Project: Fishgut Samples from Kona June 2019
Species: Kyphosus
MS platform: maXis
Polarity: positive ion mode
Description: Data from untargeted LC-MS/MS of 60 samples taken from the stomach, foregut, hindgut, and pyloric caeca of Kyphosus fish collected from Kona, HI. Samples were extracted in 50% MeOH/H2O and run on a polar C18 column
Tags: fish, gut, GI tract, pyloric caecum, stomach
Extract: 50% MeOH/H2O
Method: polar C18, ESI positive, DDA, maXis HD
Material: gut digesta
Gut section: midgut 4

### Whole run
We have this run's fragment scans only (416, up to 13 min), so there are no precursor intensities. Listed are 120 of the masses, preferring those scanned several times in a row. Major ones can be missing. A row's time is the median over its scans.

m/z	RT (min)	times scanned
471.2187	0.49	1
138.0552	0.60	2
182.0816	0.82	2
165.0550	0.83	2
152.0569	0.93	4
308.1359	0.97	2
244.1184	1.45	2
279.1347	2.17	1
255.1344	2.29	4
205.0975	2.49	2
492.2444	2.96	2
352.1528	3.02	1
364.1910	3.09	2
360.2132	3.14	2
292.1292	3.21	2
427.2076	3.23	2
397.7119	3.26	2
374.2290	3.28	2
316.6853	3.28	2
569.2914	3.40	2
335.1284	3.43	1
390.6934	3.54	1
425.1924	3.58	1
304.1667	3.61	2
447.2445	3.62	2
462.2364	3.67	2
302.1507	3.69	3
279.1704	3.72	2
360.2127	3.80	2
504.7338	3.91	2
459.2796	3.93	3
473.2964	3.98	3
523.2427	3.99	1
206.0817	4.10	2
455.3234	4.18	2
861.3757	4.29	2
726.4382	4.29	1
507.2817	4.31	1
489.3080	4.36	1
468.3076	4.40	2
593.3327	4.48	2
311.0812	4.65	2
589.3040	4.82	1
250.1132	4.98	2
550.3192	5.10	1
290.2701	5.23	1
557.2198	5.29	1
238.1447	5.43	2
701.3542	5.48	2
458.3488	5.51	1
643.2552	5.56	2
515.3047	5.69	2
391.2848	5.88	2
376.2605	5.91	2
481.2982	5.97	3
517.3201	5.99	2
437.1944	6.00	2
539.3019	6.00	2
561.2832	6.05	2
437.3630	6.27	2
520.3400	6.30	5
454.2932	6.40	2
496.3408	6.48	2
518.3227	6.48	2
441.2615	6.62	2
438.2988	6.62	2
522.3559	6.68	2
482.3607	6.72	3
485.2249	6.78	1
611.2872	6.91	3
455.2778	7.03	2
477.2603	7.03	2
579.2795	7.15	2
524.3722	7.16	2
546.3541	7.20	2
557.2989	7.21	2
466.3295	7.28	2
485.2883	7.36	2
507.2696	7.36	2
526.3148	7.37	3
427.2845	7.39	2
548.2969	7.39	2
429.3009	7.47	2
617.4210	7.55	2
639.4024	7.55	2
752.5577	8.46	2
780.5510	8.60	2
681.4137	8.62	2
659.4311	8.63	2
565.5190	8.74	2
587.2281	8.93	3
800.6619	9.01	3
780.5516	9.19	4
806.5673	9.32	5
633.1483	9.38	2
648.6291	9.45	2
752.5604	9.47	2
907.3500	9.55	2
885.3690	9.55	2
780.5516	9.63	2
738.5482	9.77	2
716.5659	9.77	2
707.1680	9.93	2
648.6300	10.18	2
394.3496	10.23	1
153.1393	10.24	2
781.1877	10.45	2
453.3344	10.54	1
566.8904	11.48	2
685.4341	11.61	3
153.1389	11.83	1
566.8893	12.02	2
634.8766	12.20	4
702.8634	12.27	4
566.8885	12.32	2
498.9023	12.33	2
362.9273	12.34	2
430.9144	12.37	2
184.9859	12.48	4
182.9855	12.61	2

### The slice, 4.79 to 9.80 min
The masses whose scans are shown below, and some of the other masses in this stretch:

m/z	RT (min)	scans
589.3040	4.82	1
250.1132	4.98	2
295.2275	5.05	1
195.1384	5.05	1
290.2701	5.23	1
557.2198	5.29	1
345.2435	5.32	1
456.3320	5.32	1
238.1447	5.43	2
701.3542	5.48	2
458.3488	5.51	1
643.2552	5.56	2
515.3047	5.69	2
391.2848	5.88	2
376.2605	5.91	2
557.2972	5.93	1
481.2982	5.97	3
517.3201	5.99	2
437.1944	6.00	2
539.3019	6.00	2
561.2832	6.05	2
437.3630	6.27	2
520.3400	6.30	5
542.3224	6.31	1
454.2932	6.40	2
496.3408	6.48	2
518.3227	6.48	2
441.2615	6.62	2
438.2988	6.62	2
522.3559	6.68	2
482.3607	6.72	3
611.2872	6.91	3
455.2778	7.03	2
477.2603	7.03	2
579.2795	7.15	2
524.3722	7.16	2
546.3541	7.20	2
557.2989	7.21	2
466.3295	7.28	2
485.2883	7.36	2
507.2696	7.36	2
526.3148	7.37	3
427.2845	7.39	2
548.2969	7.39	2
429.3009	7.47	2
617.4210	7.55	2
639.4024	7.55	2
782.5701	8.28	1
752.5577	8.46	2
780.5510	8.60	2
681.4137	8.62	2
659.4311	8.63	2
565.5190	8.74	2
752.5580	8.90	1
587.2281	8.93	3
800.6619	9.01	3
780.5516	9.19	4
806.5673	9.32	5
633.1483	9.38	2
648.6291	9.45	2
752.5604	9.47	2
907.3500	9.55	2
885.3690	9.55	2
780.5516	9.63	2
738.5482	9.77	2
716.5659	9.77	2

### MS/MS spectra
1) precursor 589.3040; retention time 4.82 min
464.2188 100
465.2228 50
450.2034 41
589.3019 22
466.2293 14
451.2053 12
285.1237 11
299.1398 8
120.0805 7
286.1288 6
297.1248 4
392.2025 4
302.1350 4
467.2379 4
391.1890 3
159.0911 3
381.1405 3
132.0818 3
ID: Likely formula C33H40N4O6 ([M+H]+, ion C33H41N4O6+). Likely class: Tetrapyrroles and derivatives.
Possible structures for C33H40N4O6 [M+H]+ (probability):
CC=C1C(=CC2=NC(=Cc3[nH]c(CC4NC(=O)C(CC)=C4C)c(C)c3CCC(=O)O)C(CCC(=O)O)=C2C)NC(=O)C1C (in silico) 0.13
something else 0.87
Fragment ions:
120.0805 = C8H10N+
285.1237 = C16H17N2O3+
286.1288 = C13H20NO6+
297.1248 = C17H17N2O3+
299.1398 = C17H19N2O3+
450.2034 = C25H28N3O5+
464.2188 = C26H30N3O5+
589.3019 = precursor

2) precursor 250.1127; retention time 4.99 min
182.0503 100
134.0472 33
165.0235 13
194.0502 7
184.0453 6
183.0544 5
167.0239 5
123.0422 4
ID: Likely formula C11H15N5S ([M+H]+, ion C11H16N5S+).
Possible structures for C11H15N5S [M+H]+ (probability):
N-(3-methylbut-2-enyl)-2-methylsulfanyl-7H-purin-6-amine, CSc1nc(NCC=C(C)C)c2[nH]cnc2n1 0.34
something else 0.66
Fragment ions:
134.0472 = C5H4N5+
165.0235 = C6H5N4S+ (loss of C5H11N)
182.0503 = C6H8N5S+ (loss of C5H8)
194.0502 = C7H8N5S+ (loss of C4H8)

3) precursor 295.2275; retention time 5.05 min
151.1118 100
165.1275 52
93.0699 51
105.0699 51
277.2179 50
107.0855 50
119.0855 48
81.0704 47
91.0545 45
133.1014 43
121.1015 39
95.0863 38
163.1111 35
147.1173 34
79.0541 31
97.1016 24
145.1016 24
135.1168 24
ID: Likely formula C18H30O3 ([M+H]+, ion C18H31O3+).
Fragment ions:
79.0541 = C6H7+
81.0704 = C6H9+
91.0545 = C7H7+
93.0699 = C7H9+
95.0863 = C7H11+
97.1016 = C7H13+
105.0699 = C8H9+
107.0855 = C8H11+
119.0855 = C9H11+
121.1015 = C9H13+
133.1014 = C10H13+
135.1168 = C10H15+
145.1016 = C11H13+
147.1173 = C11H15+
151.1118 = C10H15O+
163.1111 = C11H15O+
165.1275 = C11H17O+
277.2179 = C18H29O2+ (loss of H2O)

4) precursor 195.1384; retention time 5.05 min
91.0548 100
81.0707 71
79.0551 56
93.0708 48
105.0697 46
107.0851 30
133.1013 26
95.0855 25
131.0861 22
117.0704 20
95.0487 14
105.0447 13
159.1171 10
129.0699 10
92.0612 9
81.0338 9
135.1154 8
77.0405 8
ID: The ion is C12H19O2+.
Fragment ions:
79.0551 = C6H7+
81.0338 = C5H5O+
81.0707 = C6H9+
91.0548 = C7H7+
93.0708 = C7H9+
95.0487 = C6H7O+
95.0855 = C7H11+
105.0697 = C8H9+ (loss of C4H10O2)
107.0851 = C8H11+ (loss of C4H8O2)
117.0704 = C9H9+
129.0699 = C10H9+
131.0861 = C10H11+
133.1013 = C10H13+ (loss of C2H6O2)
159.1171 = C12H15+ (loss of 2 H2O)

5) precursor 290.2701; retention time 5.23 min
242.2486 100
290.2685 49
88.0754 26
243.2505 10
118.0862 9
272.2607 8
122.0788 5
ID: Best ion formula, uncertain: C16H36NO3+.
Possible structures for C16H36NO3 [M]+ (probability):
dodecyl-hydroxy-bis(2-hydroxyethyl)azanium, CCCCCCCCCCCC[N+](O)(CCO)CCO 0.43
something else 0.57
Fragment ions:
88.0754 = C4H10NO+
118.0862 = C5H12NO2+
242.2486 = C15H32NO+ (loss of CH4O2)
290.2685 = precursor

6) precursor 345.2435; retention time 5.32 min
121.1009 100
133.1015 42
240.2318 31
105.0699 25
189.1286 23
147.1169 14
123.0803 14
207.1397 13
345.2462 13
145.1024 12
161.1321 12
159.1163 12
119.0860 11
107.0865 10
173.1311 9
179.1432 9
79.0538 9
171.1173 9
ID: The ion is C22H33O3+.
Fragment ions:
79.0538 = C6H7+
105.0699 = C8H9+
107.0865 = C8H11+
119.0860 = C9H11+
121.1009 = C9H13+
123.0803 = C8H11O+
133.1015 = C10H13+
145.1024 = C11H13+
147.1169 = C11H15+
159.1163 = C12H15+
161.1321 = C12H17+
171.1173 = C13H15+
179.1432 = C12H19O+
189.1286 = C13H17O+
345.2462 = precursor

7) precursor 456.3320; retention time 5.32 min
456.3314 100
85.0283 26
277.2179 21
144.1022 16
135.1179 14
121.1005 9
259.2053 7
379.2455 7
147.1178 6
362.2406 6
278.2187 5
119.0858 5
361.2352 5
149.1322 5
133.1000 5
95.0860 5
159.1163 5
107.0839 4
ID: Fragments are those of a acylcarnitine. Mass fits CAR 18:2;O2, C25H45NO6, as [M+H]+.
Fragment ions:
85.0283 = C4H5O2+
95.0860 = C7H11+
119.0858 = C9H11+
121.1005 = C9H13+
135.1179 = C10H15+
144.1022 = C7H14NO2+
147.1178 = C11H15+
149.1322 = C11H17+
159.1163 = C12H15+
277.2179 = C18H29O2+
456.3314 = precursor

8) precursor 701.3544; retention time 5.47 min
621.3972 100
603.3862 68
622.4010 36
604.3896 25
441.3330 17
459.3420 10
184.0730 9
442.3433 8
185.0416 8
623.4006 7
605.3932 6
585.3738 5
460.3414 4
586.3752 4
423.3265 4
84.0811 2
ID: Likely formula C33H58O12S ([M+Na]+, ion C33H58NaO12S+). Likely class: Steroids and steroid derivatives.
Fragment ions:
423.3265 = C24H48NaO2S+
441.3330 = C27H46NaO3+
603.3862 = C33H56NaO8+ (loss of H2O4S)
621.3972 = C33H58NaO9+ (loss of SO3)

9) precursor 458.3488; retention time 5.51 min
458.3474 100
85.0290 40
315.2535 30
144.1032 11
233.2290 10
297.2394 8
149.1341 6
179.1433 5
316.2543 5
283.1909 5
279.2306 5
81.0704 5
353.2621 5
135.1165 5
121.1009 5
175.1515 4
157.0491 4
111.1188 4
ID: acylcarnitine; CAR 18:1;O2; C25H47NO6; [M+H]+.
Fragment ions:
81.0704 = C6H9+
85.0290 = C4H5O2+
121.1009 = C9H13+
135.1165 = C10H15+
157.0491 = C7H9O4+
179.1433 = C12H19O+
283.1909 = C16H27O4+
315.2535 = C18H35O4+
458.3474 = precursor

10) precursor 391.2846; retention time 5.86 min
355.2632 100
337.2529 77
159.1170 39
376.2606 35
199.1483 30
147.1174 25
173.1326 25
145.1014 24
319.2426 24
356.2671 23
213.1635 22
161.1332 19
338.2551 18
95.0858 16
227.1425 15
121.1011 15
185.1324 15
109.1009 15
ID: Likely formula C24H38O4 ([M+H]+, ion C24H39O4+).
Possible structures for C24H38O4 [M+H]+ (probability):
3beta,6beta-Dihydroxychol-4-en-24-oic Acid, CC(CCC(=O)O)C1CCC2C3CC(O)C4=CC(O)CCC4(C)C3CCC12C 0.06
3beta,7beta-Dihydroxychol-5-en-24-oic Acid, CC(CCC(=O)O)C1CCC2C3C(O)C=C4CC(O)CCC4(C)C3CCC12C 0.06
something else 0.88
Fragment ions:
95.0858 = C7H11+
109.1009 = C8H13+
121.1011 = C9H13+
145.1014 = C11H13+
147.1174 = C11H15+
159.1170 = C12H15+
161.1332 = C12H17+
173.1326 = C13H17+
185.1324 = C14H17+
199.1483 = C15H19+
213.1635 = C16H21+
319.2426 = C24H31+
337.2529 = C24H33O+ (loss of 3 H2O)
355.2632 = C24H35O2+ (loss of 2 H2O)
376.2606 = C23H36O4+•

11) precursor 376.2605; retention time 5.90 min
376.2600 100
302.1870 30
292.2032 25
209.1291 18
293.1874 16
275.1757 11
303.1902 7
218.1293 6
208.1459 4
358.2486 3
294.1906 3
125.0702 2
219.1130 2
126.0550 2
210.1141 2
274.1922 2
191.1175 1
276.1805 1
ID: The ion is C21H34N3O3+.
Fragment ions:
125.0702 = C6H9N2O+
126.0550 = C6H8NO2+
191.1175 = C11H15N2O+
209.1291 = C11H17N2O2+
218.1293 = C12H16N3O+
219.1130 = C12H15N2O2+
274.1922 = C16H24N3O+
275.1757 = C16H23N2O2+
292.2032 = C16H26N3O2+ (loss of C5H8O)
293.1874 = C16H25N2O3+ (loss of C5H9N)
302.1870 = C17H24N3O2+ (loss of C4H10O)
358.2486 = C21H32N3O2+ (loss of H2O)
376.2600 = precursor

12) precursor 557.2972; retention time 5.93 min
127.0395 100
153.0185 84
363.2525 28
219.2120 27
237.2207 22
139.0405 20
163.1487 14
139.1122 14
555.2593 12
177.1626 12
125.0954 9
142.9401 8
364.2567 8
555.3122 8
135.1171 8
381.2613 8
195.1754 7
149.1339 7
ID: Best ion formula, uncertain: C28H45O11+.
Fragment ions:
125.0954 = C8H13O+
127.0395 = C6H7O3+
135.1171 = C10H15+
139.1122 = C9H15O+
153.0185 = C7H5O4+
163.1487 = C12H19+
195.1754 = C13H23O+
219.2120 = C16H27+
237.2207 = C16H29O+
363.2525 = C22H35O4+

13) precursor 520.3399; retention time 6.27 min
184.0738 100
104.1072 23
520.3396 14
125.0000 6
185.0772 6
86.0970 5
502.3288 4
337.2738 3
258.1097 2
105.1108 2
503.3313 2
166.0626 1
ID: Fragments are those of a lysophosphatidylcholine. Mass fits LPC 18:2, C26H50NO7P, as [M+H]+.
Fragment ions:
86.0970 = C5H12N+
104.1072 = C5H14NO+
125.0000 = C2H6O4P+
184.0738 = C5H15NO4P+
502.3288 = C26H49NO6P+ (loss of H2O)
520.3396 = precursor

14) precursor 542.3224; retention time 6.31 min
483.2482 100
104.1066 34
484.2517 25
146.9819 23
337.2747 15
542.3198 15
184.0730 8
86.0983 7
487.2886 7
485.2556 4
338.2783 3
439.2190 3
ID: Elutes with scan 13, and the two masses fit one molecule, C26H50NO7P, as [M+H]+ there and [M+Na]+ here. So this ion is probably C26H50NNaO7P+.
Fragment ions:
104.1066 = C5H14NO+
146.9819 = C2H5NaO4P+
337.2747 = C21H37O3+
483.2482 = C23H41NaO7P+ (loss of C3H9N)
542.3198 = precursor

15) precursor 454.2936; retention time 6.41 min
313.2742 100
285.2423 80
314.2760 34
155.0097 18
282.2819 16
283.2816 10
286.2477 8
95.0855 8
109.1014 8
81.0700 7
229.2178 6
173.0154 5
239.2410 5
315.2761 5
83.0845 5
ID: LPE 16:0, C21H44NO7P, [M+H]+; lysophosphatidylethanolamine by its class-specific fragments.
Fragment ions:
81.0700 = C6H9+
95.0855 = C7H11+
109.1014 = C8H13+
155.0097 = C3H8O5P+
285.2423 = C17H33O3+
313.2742 = C19H37O3+

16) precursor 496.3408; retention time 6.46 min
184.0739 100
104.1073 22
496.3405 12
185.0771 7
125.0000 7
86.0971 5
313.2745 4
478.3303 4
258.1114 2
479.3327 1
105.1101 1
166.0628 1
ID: Fragments are those of a lysophosphatidylcholine. Mass fits LPC 16:0, C24H50NO7P, as [M+H]+.
Fragment ions:
86.0971 = C5H12N+
104.1073 = C5H14NO+
125.0000 = C2H6O4P+
184.0739 = C5H15NO4P+
313.2745 = C19H37O3+
496.3405 = precursor

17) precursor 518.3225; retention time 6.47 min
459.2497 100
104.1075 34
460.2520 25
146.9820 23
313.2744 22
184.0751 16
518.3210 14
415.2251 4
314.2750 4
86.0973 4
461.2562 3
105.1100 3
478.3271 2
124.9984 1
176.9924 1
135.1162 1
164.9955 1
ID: Appears at about the same time as scan 16, and together they fit one molecule, C24H50NO7P, as [M+H]+ there and [M+Na]+ here. Level 3: C24H50NO7P | [M+Na]+ | LPC 16:0 or isomer.
Fragment ions:
86.0973 = C5H12N+
104.1075 = C5H14NO+
146.9820 = C2H5NaO4P+
176.9924 = C3H7NaO5P+
313.2744 = C19H37O3+
459.2497 = C21H41NaO7P+ (loss of C3H9N)
518.3210 = precursor

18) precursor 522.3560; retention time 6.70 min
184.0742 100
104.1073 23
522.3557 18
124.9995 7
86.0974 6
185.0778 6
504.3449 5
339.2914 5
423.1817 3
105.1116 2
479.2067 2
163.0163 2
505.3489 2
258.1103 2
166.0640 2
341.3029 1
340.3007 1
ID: Lipid: LPC 18:1 (C26H52NO7P, [M+H]+). Double-bond position and branching are not determined.
Fragment ions:
86.0974 = C5H12N+
104.1073 = C5H14NO+
124.9995 = C2H6O4P+
184.0742 = C5H15NO4P+
339.2914 = C21H39O3+
504.3449 = C26H51NO6P+ (loss of H2O)
522.3557 = precursor

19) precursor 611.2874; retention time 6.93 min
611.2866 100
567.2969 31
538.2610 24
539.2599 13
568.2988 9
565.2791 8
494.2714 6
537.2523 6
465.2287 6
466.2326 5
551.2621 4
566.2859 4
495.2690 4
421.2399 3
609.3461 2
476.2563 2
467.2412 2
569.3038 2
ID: Likely formula C35H38N4O6 ([M+H]+, ion C35H39N4O6+). Likely class: Tetrapyrroles and derivatives.
Fragment ions:
465.2287 = C29H29N4O2+
466.2326 = C26H32N3O5+
476.2563 = C28H34N3O4+
494.2714 = C33H36NO3+
537.2523 = C32H33N4O4+ (loss of C3H6O2)
538.2610 = C34H36NO5+ (loss of CH3N3O)
565.2791 = C34H37N4O4+ (loss of CH2O2)
567.2969 = C34H39N4O4+ (loss of CO2)
611.2866 = precursor

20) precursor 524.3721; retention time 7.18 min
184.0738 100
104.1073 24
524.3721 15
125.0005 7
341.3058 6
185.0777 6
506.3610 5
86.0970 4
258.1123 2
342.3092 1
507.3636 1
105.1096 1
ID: Fragments are those of a lysophosphatidylcholine. Mass fits LPC 18:0, C26H54NO7P, as [M+H]+.
Fragment ions:
86.0970 = C5H12N+
104.1073 = C5H14NO+
125.0005 = C2H6O4P+
184.0738 = C5H15NO4P+
341.3058 = C21H41O3+
506.3610 = C26H53NO6P+ (loss of H2O)
524.3721 = precursor

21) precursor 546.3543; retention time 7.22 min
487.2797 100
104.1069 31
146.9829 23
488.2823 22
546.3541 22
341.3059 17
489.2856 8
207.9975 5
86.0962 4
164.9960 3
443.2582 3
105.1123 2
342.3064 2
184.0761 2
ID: Elutes with scan 20, and together they fit one molecule, C26H54NO7P, as [M+H]+ there and [M+Na]+ here. LPC 18:0, C26H54NO7P, [M+Na]+ (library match).
Fragment ions:
86.0962 = C5H12N+
104.1069 = C5H14NO+
146.9829 = C2H5NaO4P+
341.3059 = C21H41O3+
487.2797 = C23H45NaO7P+ (loss of C3H9N)
546.3541 = precursor

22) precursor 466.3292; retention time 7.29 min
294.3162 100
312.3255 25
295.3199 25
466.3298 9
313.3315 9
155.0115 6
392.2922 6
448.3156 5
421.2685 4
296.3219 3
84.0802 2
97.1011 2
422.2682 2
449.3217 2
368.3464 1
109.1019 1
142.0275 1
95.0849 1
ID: Likely formula C23H48NO6P ([M+H]+, ion C23H49NO6P+). Likely class: Glycerophospholipids.
Possible structures for C23H48NO6P [M+H]+ (probability):
CCCCCCCCC=CCCCCCCCCNCCOP(=O)(O)OCC(O)CO (in silico) 0.09
something else 0.91
Fragment ions:
155.0115 = C3H8O5P+
294.3162 = C20H40N+
312.3255 = C20H42NO+
392.2922 = C20H43NO4P+ (loss of C3H6O2)
466.3298 = precursor

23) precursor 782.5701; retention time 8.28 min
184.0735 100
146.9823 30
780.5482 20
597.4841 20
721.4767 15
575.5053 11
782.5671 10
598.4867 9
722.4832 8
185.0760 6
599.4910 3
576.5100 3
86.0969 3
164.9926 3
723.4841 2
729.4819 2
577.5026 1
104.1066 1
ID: Best ion formula, uncertain: C44H81NO8P+. Likely class: Glycerophospholipids.
Fragment ions:
184.0735 = C5H15NO4P+
575.5053 = C37H67O4+
597.4841 = C32H70O7P+
782.5671 = precursor

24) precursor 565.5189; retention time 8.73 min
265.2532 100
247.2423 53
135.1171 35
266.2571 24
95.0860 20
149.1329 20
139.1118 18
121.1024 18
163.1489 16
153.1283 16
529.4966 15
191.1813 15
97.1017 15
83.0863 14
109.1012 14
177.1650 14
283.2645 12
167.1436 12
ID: The ion is C36H69O4+.
Fragment ions:
83.0863 = C6H11+
95.0860 = C7H11+
97.1017 = C7H13+
109.1012 = C8H13+
121.1024 = C9H13+
135.1171 = C10H15+
139.1118 = C9H15O+
149.1329 = C11H17+
153.1283 = C10H17O+
163.1489 = C12H19+
167.1436 = C11H19O+
177.1650 = C13H21+
247.2423 = C18H31+
265.2532 = C18H33O+
283.2645 = C18H35O2+
529.4966 = C36H65O2+ (loss of 2 H2O)

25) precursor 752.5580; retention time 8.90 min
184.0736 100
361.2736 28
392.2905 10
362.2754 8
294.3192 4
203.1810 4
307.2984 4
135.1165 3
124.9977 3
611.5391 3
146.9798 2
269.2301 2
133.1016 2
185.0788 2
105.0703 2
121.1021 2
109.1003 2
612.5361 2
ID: The ion is C43H79NO7P+.
Fragment ions:
184.0736 = C5H15NO4P+
361.2736 = C23H37O3+

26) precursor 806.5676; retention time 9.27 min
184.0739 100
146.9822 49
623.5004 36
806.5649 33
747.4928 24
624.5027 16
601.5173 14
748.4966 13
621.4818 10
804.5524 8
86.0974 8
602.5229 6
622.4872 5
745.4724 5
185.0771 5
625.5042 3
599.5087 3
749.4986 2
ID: Likely formula C46H80NO8P ([M+H]+, ion C46H81NO8P+). Likely class: Glycerophospholipids.
Fragment ions:
86.0974 = C5H12N+
184.0739 = C5H15NO4P+
601.5173 = C39H69O4+
623.5004 = C34H72O7P+
806.5649 = precursor

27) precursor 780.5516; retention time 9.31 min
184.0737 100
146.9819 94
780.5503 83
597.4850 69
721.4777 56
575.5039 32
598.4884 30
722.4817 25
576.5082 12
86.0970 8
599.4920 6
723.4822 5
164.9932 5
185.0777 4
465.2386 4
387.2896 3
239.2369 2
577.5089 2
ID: Best ion formula, uncertain: C42H80NNaO8P+.
Fragment ions:
86.0970 = C5H12N+
146.9819 = C2H5NaO4P+
164.9932 = C2H7NaO5P+
465.2386 = C23H39NaO6P+
721.4777 = C39H71NaO8P+ (loss of C3H9N)
780.5503 = precursor

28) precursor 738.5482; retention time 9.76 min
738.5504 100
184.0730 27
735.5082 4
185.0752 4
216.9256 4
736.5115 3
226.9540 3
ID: [M+H]+ of PC O-34:5, C42H76NO7P (rule-based lipid annotation).
Fragment ions:
184.0730 = C5H15NO4P+
738.5504 = precursor

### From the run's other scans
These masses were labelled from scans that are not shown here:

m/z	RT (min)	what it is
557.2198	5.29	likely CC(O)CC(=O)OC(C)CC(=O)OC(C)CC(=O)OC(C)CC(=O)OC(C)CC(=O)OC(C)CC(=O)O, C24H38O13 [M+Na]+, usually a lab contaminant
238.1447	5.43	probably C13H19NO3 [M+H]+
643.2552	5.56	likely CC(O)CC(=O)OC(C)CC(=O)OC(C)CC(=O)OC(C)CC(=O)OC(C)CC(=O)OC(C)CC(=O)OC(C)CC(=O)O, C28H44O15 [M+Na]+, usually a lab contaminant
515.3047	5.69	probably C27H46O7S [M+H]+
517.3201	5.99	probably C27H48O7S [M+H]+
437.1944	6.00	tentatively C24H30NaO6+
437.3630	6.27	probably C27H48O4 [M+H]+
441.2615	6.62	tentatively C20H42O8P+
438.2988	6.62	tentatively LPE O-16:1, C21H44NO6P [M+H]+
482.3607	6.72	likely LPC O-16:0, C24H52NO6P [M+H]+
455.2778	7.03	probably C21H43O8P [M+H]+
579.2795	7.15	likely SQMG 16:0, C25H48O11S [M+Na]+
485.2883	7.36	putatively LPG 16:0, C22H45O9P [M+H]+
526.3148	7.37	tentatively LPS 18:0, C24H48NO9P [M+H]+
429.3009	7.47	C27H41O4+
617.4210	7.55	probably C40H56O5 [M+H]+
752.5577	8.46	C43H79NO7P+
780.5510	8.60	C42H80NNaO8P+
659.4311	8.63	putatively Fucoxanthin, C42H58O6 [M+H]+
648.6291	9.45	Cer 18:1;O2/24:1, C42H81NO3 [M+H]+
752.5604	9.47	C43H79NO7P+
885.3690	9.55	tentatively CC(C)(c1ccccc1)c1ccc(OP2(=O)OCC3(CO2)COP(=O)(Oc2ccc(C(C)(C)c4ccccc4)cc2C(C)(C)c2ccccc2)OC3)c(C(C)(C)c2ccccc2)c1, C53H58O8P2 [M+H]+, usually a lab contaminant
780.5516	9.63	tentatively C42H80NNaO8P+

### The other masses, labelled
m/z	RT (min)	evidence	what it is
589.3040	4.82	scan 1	probably C33H40N4O6 [M+H]+
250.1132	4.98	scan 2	probably C11H15N5S [M+H]+
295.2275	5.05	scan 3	probably C18H30O3 [M+H]+
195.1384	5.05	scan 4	C12H19O2+
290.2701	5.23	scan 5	tentatively C16H36NO3+
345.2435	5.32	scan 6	C22H33O3+
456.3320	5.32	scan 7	CAR 18:2;O2, C25H45NO6 [M+H]+
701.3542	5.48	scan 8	probably C33H58O12S [M+Na]+
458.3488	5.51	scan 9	CAR 18:1;O2, C25H47NO6 [M+H]+
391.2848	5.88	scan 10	probably C24H38O4 [M+H]+
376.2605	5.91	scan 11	C21H34N3O3+
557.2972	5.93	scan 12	tentatively C28H45O11+
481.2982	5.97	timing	probably [M+H-2H2O]+ of the molecule that gives 517.3201 (C27H48O7S)
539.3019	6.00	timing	probably [M+Na]+ of the molecule that gives 517.3201 (C27H48O7S)
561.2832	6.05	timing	probably [M+2Na-H]+ of the molecule that gives 517.3201 (C27H48O7S)
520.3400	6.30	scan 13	LPC 18:2, C26H50NO7P [M+H]+
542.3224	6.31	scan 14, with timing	probably [M+Na]+ of the molecule that gives 520.3400 (LPC 18:2)
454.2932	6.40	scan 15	LPE 16:0, C21H44NO7P [M+H]+
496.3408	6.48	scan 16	LPC 16:0, C24H50NO7P [M+H]+
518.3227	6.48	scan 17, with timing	probably [M+Na]+ of the molecule that gives 496.3408 (LPC 16:0)
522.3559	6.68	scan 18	LPC 18:1, C26H52NO7P [M+H]+
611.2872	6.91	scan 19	probably C35H38N4O6 [M+H]+
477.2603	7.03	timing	probably [M+Na]+ of the molecule that gives 455.2778 (C21H43O8P)
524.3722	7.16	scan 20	LPC 18:0, C26H54NO7P [M+H]+
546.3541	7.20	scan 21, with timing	probably [M+Na]+ of the molecule that gives 524.3722 (LPC 18:0)
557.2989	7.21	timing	probably [M+H]+ of the molecule that gives 579.2795 (likely SQMG 16:0)
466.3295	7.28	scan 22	probably C23H48NO6P [M+H]+
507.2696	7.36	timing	probably [M+Na]+ of the molecule that gives 485.2883 (putatively LPG 16:0)
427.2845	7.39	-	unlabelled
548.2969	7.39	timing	probably [M+Na]+ of the molecule that gives 526.3148 (tentatively LPS 18:0)
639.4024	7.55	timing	probably [M+Na]+ of the molecule that gives 617.4210 (C40H56O5)
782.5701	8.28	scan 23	tentatively C44H81NO8P+
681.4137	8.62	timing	probably [M+Na]+ of the molecule that gives 659.4311 (putatively Fucoxanthin)
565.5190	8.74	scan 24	C36H69O4+
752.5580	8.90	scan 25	C43H79NO7P+
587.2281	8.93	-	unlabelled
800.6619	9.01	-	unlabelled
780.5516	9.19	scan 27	tentatively C42H80NNaO8P+
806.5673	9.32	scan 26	probably C46H80NO8P [M+H]+
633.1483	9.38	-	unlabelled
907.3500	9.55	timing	probably [M+Na]+ of the molecule that gives 885.3690 (C53H58O8P2), usually a lab contaminant
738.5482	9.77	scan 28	PC O-34:5, C42H76NO7P [M+H]+
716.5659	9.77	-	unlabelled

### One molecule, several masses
- At 5.99 min, 4 masses probably come from one molecule, C27H48O7S: 517.3201 [M+H]+, 539.3019 [M+Na]+, 481.2982 [M+H-2H2O]+ and 561.2832 [M+2Na-H]+.
- At 6.30 min, 2 masses probably come from one molecule, LPC 18:2 (C26H50NO7P): 520.3400 [M+H]+ and 542.3224 [M+Na]+.
- At 6.48 min, 2 masses probably come from one molecule, LPC 16:0 (C24H50NO7P): 496.3408 [M+H]+ and 518.3227 [M+Na]+.
- At 7.03 min, 2 masses probably come from one molecule, C21H43O8P: 455.2778 [M+H]+ and 477.2603 [M+Na]+.
- At 7.15 min, 2 masses probably come from one molecule, likely SQMG 16:0 (C25H48O11S): 579.2795 [M+Na]+ and 557.2989 [M+H]+.
- At 7.16 min, 2 masses probably come from one molecule, LPC 18:0 (C26H54NO7P): 524.3722 [M+H]+ and 546.3541 [M+Na]+.
- At 7.36 min, 2 masses probably come from one molecule, putatively LPG 16:0 (C22H45O9P): 485.2883 [M+H]+ and 507.2696 [M+Na]+.
- At 7.37 min, 2 masses probably come from one molecule, tentatively LPS 18:0 (C24H48NO9P): 526.3148 [M+H]+ and 548.2969 [M+Na]+.
- At 7.55 min, 2 masses probably come from one molecule, C40H56O5: 617.4210 [M+H]+ and 639.4024 [M+Na]+.
- At 8.63 min, 2 masses probably come from one molecule, putatively Fucoxanthin (C42H58O6): 659.4311 [M+H]+ and 681.4137 [M+Na]+.
- At 9.55 min, 2 masses probably come from one molecule, tentatively CC(C)(c1ccccc1)c1ccc(OP2(=O)OCC3(CO2)COP(=O)(Oc2ccc(C(C)(C)c4ccccc4)cc2C(C)(C)c2ccccc2)OC3)c(C(C)(C)c2ccccc2)c1 (C53H58O8P2), usually a lab contaminant: 885.3690 [M+H]+ and 907.3500 [M+Na]+.